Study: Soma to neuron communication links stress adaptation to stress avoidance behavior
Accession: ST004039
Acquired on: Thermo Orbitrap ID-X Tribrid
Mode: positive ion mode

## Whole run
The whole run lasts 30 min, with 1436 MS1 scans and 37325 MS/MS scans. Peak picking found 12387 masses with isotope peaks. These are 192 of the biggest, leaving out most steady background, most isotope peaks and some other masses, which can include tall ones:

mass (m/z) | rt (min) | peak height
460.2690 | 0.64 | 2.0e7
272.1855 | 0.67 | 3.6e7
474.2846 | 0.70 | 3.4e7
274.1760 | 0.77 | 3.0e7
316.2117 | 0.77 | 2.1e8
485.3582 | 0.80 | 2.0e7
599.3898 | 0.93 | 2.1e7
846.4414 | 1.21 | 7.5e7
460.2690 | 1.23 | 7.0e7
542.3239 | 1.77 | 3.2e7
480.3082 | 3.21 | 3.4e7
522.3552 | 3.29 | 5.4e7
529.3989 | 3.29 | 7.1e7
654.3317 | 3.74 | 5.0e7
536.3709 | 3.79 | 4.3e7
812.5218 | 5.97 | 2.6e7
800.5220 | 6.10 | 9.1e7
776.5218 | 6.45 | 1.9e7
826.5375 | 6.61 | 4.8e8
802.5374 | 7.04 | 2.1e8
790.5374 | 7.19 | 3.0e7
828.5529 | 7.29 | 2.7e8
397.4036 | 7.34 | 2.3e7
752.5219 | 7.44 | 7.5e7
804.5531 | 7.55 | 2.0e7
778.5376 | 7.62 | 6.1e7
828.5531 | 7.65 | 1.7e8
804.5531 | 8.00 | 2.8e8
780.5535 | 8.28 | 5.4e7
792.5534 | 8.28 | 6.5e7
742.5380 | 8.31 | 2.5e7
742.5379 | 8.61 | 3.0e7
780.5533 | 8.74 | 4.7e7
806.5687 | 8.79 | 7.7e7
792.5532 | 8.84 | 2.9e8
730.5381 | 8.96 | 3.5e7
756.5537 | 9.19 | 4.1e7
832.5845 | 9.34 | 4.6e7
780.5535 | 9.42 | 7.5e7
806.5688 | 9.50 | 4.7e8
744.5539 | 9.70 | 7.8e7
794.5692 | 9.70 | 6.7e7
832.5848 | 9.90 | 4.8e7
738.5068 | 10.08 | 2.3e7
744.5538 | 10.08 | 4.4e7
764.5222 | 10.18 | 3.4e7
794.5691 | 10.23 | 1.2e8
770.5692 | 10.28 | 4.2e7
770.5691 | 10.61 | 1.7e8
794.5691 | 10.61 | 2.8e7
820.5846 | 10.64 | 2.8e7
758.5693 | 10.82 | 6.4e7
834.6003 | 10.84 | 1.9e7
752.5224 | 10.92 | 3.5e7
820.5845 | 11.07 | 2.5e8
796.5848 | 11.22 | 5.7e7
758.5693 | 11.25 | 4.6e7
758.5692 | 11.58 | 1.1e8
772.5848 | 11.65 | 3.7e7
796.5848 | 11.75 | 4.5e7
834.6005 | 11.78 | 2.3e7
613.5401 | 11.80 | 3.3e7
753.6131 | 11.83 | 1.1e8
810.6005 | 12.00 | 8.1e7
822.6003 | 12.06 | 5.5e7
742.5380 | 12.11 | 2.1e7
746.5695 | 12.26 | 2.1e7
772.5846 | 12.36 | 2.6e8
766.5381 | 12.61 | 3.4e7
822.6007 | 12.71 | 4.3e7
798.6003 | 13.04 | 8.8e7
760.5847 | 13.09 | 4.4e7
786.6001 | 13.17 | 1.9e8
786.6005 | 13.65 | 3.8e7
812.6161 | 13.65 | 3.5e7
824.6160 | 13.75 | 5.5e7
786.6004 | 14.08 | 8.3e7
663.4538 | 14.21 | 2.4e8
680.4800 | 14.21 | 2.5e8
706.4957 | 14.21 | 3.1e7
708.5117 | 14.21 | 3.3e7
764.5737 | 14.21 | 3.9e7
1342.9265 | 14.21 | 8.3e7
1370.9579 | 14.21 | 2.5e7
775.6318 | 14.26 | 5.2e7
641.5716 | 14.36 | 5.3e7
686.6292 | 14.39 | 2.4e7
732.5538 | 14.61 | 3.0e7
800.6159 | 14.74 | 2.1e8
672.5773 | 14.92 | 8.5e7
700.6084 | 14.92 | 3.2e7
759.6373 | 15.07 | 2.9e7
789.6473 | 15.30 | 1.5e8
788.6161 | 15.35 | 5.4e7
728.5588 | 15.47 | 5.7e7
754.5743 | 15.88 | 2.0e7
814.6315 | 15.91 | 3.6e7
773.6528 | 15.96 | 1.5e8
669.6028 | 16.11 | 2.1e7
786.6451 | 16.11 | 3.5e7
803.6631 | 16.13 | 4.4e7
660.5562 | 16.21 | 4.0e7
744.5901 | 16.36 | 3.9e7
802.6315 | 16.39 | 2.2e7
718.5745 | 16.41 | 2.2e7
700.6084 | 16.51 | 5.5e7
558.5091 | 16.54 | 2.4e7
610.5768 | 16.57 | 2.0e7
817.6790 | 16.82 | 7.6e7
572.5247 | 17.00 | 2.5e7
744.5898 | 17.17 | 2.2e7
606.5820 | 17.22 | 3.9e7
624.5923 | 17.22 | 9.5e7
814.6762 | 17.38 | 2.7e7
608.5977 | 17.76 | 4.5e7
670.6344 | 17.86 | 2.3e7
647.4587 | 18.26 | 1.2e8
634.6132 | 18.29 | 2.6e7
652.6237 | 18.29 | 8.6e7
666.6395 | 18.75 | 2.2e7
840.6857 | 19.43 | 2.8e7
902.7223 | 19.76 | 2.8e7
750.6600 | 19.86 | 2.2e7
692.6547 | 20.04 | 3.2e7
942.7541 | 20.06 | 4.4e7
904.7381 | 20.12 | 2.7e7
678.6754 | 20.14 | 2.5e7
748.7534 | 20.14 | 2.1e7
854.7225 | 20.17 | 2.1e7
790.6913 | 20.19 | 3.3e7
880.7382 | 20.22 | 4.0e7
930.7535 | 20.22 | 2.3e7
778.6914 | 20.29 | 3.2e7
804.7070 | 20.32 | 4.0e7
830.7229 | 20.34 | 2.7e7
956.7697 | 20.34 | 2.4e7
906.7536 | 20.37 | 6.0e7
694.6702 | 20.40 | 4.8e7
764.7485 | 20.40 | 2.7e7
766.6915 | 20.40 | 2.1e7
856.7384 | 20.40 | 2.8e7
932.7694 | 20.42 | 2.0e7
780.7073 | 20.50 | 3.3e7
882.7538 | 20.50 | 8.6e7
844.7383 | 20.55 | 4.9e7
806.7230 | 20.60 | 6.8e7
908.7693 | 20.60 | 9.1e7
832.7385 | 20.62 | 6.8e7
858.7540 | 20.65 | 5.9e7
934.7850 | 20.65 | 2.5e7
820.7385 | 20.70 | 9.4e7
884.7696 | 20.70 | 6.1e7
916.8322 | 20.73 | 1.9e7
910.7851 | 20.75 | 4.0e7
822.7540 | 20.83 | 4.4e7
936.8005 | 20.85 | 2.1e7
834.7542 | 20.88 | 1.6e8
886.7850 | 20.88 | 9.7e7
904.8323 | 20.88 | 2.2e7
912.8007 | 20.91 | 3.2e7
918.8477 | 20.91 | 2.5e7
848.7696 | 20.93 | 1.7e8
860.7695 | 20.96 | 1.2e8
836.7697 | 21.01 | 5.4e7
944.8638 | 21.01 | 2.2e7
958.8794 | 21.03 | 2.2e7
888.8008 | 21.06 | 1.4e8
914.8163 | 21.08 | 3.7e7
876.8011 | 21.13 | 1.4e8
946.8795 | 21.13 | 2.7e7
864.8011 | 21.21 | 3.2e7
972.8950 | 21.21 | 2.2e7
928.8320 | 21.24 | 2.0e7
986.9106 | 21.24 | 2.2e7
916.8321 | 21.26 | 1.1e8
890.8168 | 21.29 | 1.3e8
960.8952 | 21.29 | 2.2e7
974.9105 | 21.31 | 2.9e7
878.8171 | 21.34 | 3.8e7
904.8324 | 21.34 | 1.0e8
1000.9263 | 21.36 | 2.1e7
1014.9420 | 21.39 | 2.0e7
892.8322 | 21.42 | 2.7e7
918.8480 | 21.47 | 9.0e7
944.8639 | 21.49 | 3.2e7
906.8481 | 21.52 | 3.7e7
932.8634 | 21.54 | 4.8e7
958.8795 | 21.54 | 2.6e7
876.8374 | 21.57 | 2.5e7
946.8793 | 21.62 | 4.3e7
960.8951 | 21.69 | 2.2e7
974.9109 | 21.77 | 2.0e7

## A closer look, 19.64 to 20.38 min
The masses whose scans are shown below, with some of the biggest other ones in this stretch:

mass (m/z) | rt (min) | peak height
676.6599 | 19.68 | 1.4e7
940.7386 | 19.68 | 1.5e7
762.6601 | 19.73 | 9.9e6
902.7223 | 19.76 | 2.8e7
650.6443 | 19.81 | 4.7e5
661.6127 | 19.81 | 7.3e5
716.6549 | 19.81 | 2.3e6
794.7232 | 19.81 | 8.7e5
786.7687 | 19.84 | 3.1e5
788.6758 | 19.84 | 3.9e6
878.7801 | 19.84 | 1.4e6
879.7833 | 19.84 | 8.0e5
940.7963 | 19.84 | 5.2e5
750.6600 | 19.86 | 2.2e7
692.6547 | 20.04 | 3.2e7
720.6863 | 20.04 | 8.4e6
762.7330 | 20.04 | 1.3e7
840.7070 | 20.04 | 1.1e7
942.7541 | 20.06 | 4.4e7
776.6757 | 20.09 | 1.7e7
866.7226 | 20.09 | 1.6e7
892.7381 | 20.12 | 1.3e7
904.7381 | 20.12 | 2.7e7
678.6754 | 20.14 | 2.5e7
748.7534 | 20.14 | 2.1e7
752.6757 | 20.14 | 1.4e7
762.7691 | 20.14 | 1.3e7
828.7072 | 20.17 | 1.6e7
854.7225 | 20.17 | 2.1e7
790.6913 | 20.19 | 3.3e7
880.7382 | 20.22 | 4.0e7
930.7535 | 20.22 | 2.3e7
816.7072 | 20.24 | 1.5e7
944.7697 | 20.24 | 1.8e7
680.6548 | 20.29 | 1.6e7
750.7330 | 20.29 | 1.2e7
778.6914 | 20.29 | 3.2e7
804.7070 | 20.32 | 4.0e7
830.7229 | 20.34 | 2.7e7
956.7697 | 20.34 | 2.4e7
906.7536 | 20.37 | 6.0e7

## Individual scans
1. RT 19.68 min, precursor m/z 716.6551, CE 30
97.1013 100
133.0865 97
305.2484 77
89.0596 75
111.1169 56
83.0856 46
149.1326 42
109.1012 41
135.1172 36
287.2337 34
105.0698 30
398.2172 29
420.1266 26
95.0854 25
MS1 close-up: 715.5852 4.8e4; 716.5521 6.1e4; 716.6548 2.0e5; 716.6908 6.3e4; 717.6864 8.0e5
Best ion formula, uncertain: C46H86NO4+. Confidence 0.61.
Ranked candidates for C46H82O4 [M+NH4]+: 0.11 CCCCCC=CCC=CCC=CCC=CCCCC(=O)OC(CCCCCCCCCCCCCCCCC)CCCCCCCC(=O)O (in silico); 0.04 10-[(Z)-hexacos-15-enoyl]oxyicosa-11,14,17-trienoic acid, CCC=CCC=CCC=CC(CCCCCCCCC(=O)O)OC(=O)CCCCCCCCCCCCCC=CCCCCCCCCCC; 0.85 something else
Assigned peaks: 149.1326 C11H17+; 135.1172 C10H15+; 111.1169 C8H15+; 109.1012 C8H13+; 105.0698 C8H9+; 97.1013 C7H13+; 95.0854 C7H11+; 83.0856 C6H11+

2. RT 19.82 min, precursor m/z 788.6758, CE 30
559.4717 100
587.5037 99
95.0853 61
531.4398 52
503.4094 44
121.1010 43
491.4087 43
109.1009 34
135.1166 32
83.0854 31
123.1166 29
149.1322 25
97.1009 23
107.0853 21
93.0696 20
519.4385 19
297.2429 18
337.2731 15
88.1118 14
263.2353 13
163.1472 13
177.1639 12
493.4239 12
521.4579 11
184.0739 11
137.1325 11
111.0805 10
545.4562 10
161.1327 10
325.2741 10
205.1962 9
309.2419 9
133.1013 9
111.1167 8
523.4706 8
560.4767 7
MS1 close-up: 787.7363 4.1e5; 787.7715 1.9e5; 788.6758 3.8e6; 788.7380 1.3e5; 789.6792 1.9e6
Ion formula C49H90NO6+; adduct and structure open. Confidence 0.97. Class: Glycerolipids.
Assigned peaks: 587.5037 C38H67O4+; 559.4717 C36H63O4+; 545.4562 C35H61O4+; 531.4398 C34H59O4+; 523.4706 C33H63O4+; 519.4385 C33H59O4+; 503.4094 C32H55O4+; 493.4239 C31H57O4+; 491.4087 C31H55O4+; 337.2731 C21H37O3+; 309.2419 C19H33O3+; 297.2429 C18H33O3+; 177.1639 C13H21+; 163.1472 C12H19+; 161.1327 C12H17+; 149.1322 C11H17+; 137.1325 C10H17+; 135.1166 C10H15+; 133.1013 C10H13+; 123.1166 C9H15+; 121.1010 C9H13+; 111.1167 C8H15+; 111.0805 C7H11O+; 109.1009 C8H13+; 107.0853 C8H11+; 97.1009 C7H13+; 95.0853 C7H11+; 93.0696 C7H9+; 83.0854 C6H11+

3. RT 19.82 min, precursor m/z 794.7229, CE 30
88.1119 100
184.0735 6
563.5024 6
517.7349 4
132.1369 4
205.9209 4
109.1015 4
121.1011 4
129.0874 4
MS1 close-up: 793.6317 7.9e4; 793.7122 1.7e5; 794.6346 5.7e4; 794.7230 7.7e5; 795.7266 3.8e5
Best ion formula, uncertain: C49H96NO6+. Confidence 0.53.
Assigned peaks: 563.5024 C36H67O4+; 121.1011 C9H13+; 109.1015 C8H13+; 88.1119 C5H14N+

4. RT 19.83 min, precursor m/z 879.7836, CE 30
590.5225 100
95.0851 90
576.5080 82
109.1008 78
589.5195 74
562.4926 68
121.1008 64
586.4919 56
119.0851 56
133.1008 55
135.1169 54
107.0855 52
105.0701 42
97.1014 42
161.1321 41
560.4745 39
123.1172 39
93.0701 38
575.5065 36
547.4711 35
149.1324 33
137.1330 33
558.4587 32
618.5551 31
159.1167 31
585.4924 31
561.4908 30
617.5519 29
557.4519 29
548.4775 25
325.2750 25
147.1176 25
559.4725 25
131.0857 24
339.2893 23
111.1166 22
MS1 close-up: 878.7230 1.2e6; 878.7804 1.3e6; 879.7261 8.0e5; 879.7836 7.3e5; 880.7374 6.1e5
Best ion formula, uncertain: C54H104NO7+. The selected precursor is its M+1 isotope peak. Confidence 0.73. The spectrum may be mixed.

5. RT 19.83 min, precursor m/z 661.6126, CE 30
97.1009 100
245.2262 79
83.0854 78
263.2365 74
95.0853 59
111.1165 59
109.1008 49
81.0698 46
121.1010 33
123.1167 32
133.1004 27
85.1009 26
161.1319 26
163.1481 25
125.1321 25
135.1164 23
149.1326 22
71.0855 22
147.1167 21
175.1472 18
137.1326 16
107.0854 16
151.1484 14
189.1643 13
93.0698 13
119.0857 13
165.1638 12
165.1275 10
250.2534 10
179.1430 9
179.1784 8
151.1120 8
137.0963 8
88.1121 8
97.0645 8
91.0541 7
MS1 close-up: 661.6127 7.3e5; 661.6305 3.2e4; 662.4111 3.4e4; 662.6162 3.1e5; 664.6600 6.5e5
Best ion formula, uncertain: C43H81O4+. Confidence 0.75.
Assigned peaks: 263.2365 C18H31O+; 245.2262 C18H29+; 189.1643 C14H21+; 179.1784 C13H23+; 179.1430 C12H19O+; 175.1472 C13H19+; 165.1638 C12H21+; 165.1275 C11H17O+; 163.1481 C12H19+; 161.1319 C12H17+; 151.1484 C11H19+; 151.1120 C10H15O+; 149.1326 C11H17+; 147.1167 C11H15+; 137.1326 C10H17+; 137.0963 C9H13O+; 135.1164 C10H15+; 133.1004 C10H13+; 125.1321 C9H17+; 123.1167 C9H15+; 121.1010 C9H13+; 119.0857 C9H11+; 111.1165 C8H15+; 109.1008 C8H13+; 107.0854 C8H11+; 97.1009 C7H13+; 97.0645 C6H9O+; 95.0853 C7H11+; 93.0698 C7H9+; 91.0541 C7H7+; 85.1009 C6H13+; 83.0854 C6H11+; 81.0698 C6H9+; 71.0855 C5H11+

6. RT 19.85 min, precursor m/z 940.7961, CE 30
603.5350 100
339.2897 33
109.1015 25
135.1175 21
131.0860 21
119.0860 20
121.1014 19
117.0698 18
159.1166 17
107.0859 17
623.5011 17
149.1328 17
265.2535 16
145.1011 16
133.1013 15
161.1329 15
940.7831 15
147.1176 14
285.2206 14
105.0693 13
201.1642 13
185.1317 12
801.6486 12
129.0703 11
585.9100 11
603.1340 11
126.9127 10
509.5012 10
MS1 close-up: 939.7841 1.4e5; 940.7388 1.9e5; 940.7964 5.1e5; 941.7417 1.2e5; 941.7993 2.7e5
Best ion formula, uncertain: C57H107NNaO7+. This ion alone may not settle the call. Confidence 0.80.
Assigned peaks: 940.7831 C57H107NNaO7+ precursor; 623.5011 C39H68NaO4+; 603.5350 C39H71O4+; 339.2897 C21H39O3+; 285.2206 C20H29O+; 201.1642 C15H21+; 185.1317 C14H17+; 161.1329 C12H17+; 159.1166 C12H15+; 149.1328 C11H17+; 145.1011 C11H13+; 135.1175 C10H15+; 133.1013 C10H13+; 131.0860 C10H11+; 129.0703 C10H9+; 121.1014 C9H13+; 119.0860 C9H11+; 117.0698 C9H9+; 109.1015 C8H13+; 107.0859 C8H11+; 105.0693 C8H9+

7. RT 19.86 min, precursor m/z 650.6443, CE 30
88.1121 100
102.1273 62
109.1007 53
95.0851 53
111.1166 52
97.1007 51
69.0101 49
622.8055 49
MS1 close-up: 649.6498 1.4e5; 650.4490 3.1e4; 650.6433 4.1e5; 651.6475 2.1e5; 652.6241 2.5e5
Best ion formula, uncertain: C42H84NO3+. Confidence 0.63.
Assigned peaks: 111.1166 C8H15+; 109.1007 C8H13+; 102.1273 C6H16N+; 97.1007 C7H13+; 95.0851 C7H11+; 88.1121 C5H14N+

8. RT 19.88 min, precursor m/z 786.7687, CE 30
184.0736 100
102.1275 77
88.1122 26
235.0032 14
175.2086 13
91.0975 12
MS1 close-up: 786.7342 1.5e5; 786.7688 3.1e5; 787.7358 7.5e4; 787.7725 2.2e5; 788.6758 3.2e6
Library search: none. Formula: undetermined. Low-mass fragments fit 102.1275 C6H16N+, 88.1122 C5H14N+.

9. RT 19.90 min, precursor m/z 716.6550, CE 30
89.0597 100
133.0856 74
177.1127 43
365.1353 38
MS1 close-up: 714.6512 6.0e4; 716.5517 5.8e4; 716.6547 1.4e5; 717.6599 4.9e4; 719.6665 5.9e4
Best ion formula, uncertain: C46H86NO4+. This spectrum alone may not be enough to confirm it. Confidence 0.63.
Ranked candidates for C46H82O4 [M+NH4]+: 0.20 CCCCCCCCCCCCCCCC(=O)OC(CO)COC1CCC2(C)C(=CCC3C2CCC2(C)C(C(C)CCCC(C)C)CCC32)C1; 0.80 something else

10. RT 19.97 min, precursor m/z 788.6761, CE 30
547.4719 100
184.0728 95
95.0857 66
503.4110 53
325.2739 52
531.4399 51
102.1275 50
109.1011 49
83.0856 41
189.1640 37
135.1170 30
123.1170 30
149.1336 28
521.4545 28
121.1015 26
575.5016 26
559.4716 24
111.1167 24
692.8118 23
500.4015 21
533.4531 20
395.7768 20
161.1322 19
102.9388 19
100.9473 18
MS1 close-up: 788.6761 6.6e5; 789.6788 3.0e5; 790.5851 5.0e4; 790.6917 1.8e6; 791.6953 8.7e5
Precursor ion composition C49H90NO6+; no structure assigned.
Assigned peaks: 575.5016 C37H67O4+; 559.4716 C36H63O4+; 547.4719 C35H63O4+; 531.4399 C34H59O4+; 521.4545 C33H61O4+; 325.2739 C20H37O3+; 189.1640 C14H21+; 161.1322 C12H17+; 135.1170 C10H15+; 123.1170 C9H15+; 121.1015 C9H13+; 111.1167 C8H15+; 109.1011 C8H13+; 102.1275 C6H16N+; 95.0857 C7H11+; 83.0856 C6H11+

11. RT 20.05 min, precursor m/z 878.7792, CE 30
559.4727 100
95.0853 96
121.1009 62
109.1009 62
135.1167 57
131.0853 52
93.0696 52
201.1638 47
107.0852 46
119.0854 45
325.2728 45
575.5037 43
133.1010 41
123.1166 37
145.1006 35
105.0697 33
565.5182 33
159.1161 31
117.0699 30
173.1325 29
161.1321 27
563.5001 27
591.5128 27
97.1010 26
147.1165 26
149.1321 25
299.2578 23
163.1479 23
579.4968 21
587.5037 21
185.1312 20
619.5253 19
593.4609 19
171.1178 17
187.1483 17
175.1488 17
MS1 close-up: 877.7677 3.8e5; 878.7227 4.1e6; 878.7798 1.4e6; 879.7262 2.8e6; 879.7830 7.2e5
Ion formula C54H104NO7+; adduct and structure open. A better scan would help confirm this. Confidence 0.95. The spectrum may be mixed.
Assigned peaks: 579.4968 C36H67O5+; 575.5037 C37H67O4+; 565.5182 C36H69O4+; 325.2728 C20H37O3+; 299.2578 C18H35O3+; 201.1638 C15H21+; 187.1483 C14H19+; 185.1312 C14H17+; 175.1488 C13H19+; 173.1325 C13H17+; 163.1479 C12H19+; 161.1321 C12H17+; 159.1161 C12H15+; 149.1321 C11H17+; 147.1165 C11H15+; 145.1006 C11H13+; 135.1167 C10H15+; 133.1010 C10H13+; 131.0853 C10H11+; 123.1166 C9H15+; 121.1009 C9H13+; 119.0854 C9H11+; 117.0699 C9H9+; 109.1009 C8H13+; 107.0852 C8H11+; 105.0697 C8H9+; 97.1010 C7H13+; 95.0853 C7H11+; 93.0696 C7H9+

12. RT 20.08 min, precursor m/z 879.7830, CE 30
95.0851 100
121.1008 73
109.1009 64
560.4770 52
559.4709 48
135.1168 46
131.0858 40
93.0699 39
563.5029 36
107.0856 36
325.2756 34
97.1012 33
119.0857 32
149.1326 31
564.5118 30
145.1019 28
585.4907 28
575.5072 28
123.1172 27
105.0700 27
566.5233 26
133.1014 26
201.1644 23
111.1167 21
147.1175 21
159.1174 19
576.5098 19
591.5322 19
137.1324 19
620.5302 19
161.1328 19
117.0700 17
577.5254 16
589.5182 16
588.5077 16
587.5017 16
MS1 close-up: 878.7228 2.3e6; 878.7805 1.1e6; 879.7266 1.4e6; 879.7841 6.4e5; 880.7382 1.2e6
Ion formula C54H104NO7+; adduct and structure open. Confidence 0.95. Class: Glycerolipids. The selected precursor is its M+1 isotope peak. The spectrum may be mixed.

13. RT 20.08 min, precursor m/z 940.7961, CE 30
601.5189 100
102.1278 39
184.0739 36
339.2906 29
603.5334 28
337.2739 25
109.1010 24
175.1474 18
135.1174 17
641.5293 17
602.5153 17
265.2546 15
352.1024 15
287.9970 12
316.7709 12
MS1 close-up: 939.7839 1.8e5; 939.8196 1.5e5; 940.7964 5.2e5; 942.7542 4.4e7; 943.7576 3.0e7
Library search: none. Formula: undetermined. Low-mass fragments fit 109.1010 C8H13+, 102.1278 C6H16N+.

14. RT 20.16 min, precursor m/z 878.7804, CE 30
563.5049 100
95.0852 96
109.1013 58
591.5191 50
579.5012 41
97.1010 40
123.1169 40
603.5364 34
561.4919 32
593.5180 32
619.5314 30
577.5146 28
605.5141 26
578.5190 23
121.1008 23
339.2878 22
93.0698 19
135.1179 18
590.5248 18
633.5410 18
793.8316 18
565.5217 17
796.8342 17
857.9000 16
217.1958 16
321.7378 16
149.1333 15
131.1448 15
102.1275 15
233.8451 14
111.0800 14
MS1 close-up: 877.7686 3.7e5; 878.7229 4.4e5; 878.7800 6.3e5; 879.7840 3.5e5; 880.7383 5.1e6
Ion formula C54H104NO7+; adduct and structure open.

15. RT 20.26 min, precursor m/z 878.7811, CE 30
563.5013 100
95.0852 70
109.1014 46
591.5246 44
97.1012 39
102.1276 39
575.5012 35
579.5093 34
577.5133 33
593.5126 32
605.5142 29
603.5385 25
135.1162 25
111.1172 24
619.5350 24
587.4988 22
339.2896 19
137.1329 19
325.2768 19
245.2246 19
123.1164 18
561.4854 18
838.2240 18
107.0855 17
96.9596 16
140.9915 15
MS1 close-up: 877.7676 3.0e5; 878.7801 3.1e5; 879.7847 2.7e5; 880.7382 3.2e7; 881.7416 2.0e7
Ion formula C54H104NO7+; adduct and structure open. Confidence 0.97. Class: Glycerolipids.
Assigned peaks: 605.5142 C38H69O5+; 593.5126 C37H69O5+; 575.5012 C37H67O4+; 563.5013 C36H67O4+; 561.4854 C36H65O4+; 339.2896 C21H39O3+; 137.1329 C10H17+; 135.1162 C10H15+; 123.1164 C9H15+; 111.1172 C8H15+; 109.1014 C8H13+; 107.0855 C8H11+; 97.1012 C7H13+; 95.0852 C7H11+

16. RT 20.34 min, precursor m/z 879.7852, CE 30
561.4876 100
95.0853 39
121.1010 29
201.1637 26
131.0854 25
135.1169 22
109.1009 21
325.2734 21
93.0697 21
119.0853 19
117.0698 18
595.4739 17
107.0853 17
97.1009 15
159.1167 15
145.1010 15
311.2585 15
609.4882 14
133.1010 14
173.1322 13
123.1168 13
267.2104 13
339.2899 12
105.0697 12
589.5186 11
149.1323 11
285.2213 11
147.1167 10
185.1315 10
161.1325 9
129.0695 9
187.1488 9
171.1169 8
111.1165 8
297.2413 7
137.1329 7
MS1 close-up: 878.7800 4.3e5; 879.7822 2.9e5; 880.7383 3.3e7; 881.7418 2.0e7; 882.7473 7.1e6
Best ion formula, uncertain: C54H104NO7+. The selected precursor is its M+1 isotope peak. Confidence 0.79.

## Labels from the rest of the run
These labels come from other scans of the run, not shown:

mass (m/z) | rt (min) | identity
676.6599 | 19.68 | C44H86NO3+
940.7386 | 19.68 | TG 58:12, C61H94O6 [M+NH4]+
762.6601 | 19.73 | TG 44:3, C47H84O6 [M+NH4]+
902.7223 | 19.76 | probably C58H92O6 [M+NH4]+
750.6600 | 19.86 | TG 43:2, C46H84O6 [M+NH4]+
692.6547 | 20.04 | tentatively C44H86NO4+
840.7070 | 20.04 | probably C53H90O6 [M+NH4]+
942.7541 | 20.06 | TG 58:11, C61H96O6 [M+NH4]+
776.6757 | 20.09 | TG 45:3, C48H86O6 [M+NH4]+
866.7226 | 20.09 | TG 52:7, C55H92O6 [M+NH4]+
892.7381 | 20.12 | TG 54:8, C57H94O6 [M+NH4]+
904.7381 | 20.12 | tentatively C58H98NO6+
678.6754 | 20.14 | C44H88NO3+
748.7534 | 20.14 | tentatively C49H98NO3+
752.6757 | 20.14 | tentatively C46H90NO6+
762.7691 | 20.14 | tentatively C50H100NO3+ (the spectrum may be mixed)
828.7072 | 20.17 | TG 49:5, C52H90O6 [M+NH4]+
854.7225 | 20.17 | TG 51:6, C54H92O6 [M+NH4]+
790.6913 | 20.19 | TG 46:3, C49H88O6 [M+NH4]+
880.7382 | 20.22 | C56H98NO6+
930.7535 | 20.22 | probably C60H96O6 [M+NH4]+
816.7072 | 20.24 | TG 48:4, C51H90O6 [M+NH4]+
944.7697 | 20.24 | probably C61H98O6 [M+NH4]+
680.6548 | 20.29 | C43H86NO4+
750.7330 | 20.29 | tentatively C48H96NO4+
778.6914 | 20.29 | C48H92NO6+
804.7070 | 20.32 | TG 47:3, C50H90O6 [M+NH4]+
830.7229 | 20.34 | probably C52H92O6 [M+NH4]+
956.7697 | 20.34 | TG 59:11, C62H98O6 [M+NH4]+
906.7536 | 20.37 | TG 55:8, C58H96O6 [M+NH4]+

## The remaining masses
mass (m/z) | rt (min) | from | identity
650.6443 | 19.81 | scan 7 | tentatively C42H84NO3+
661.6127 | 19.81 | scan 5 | tentatively C43H81O4+
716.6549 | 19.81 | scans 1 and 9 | tentatively C46H86NO4+
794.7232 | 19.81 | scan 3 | tentatively C49H96NO6+
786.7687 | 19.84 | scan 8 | no label
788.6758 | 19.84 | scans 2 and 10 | C49H90NO6+
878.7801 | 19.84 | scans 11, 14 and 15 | probably C54H104NO7+ (the spectrum may be mixed)
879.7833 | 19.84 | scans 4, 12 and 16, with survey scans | probably an isotope peak of 878.7801
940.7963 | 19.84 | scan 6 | tentatively C57H107NNaO7+
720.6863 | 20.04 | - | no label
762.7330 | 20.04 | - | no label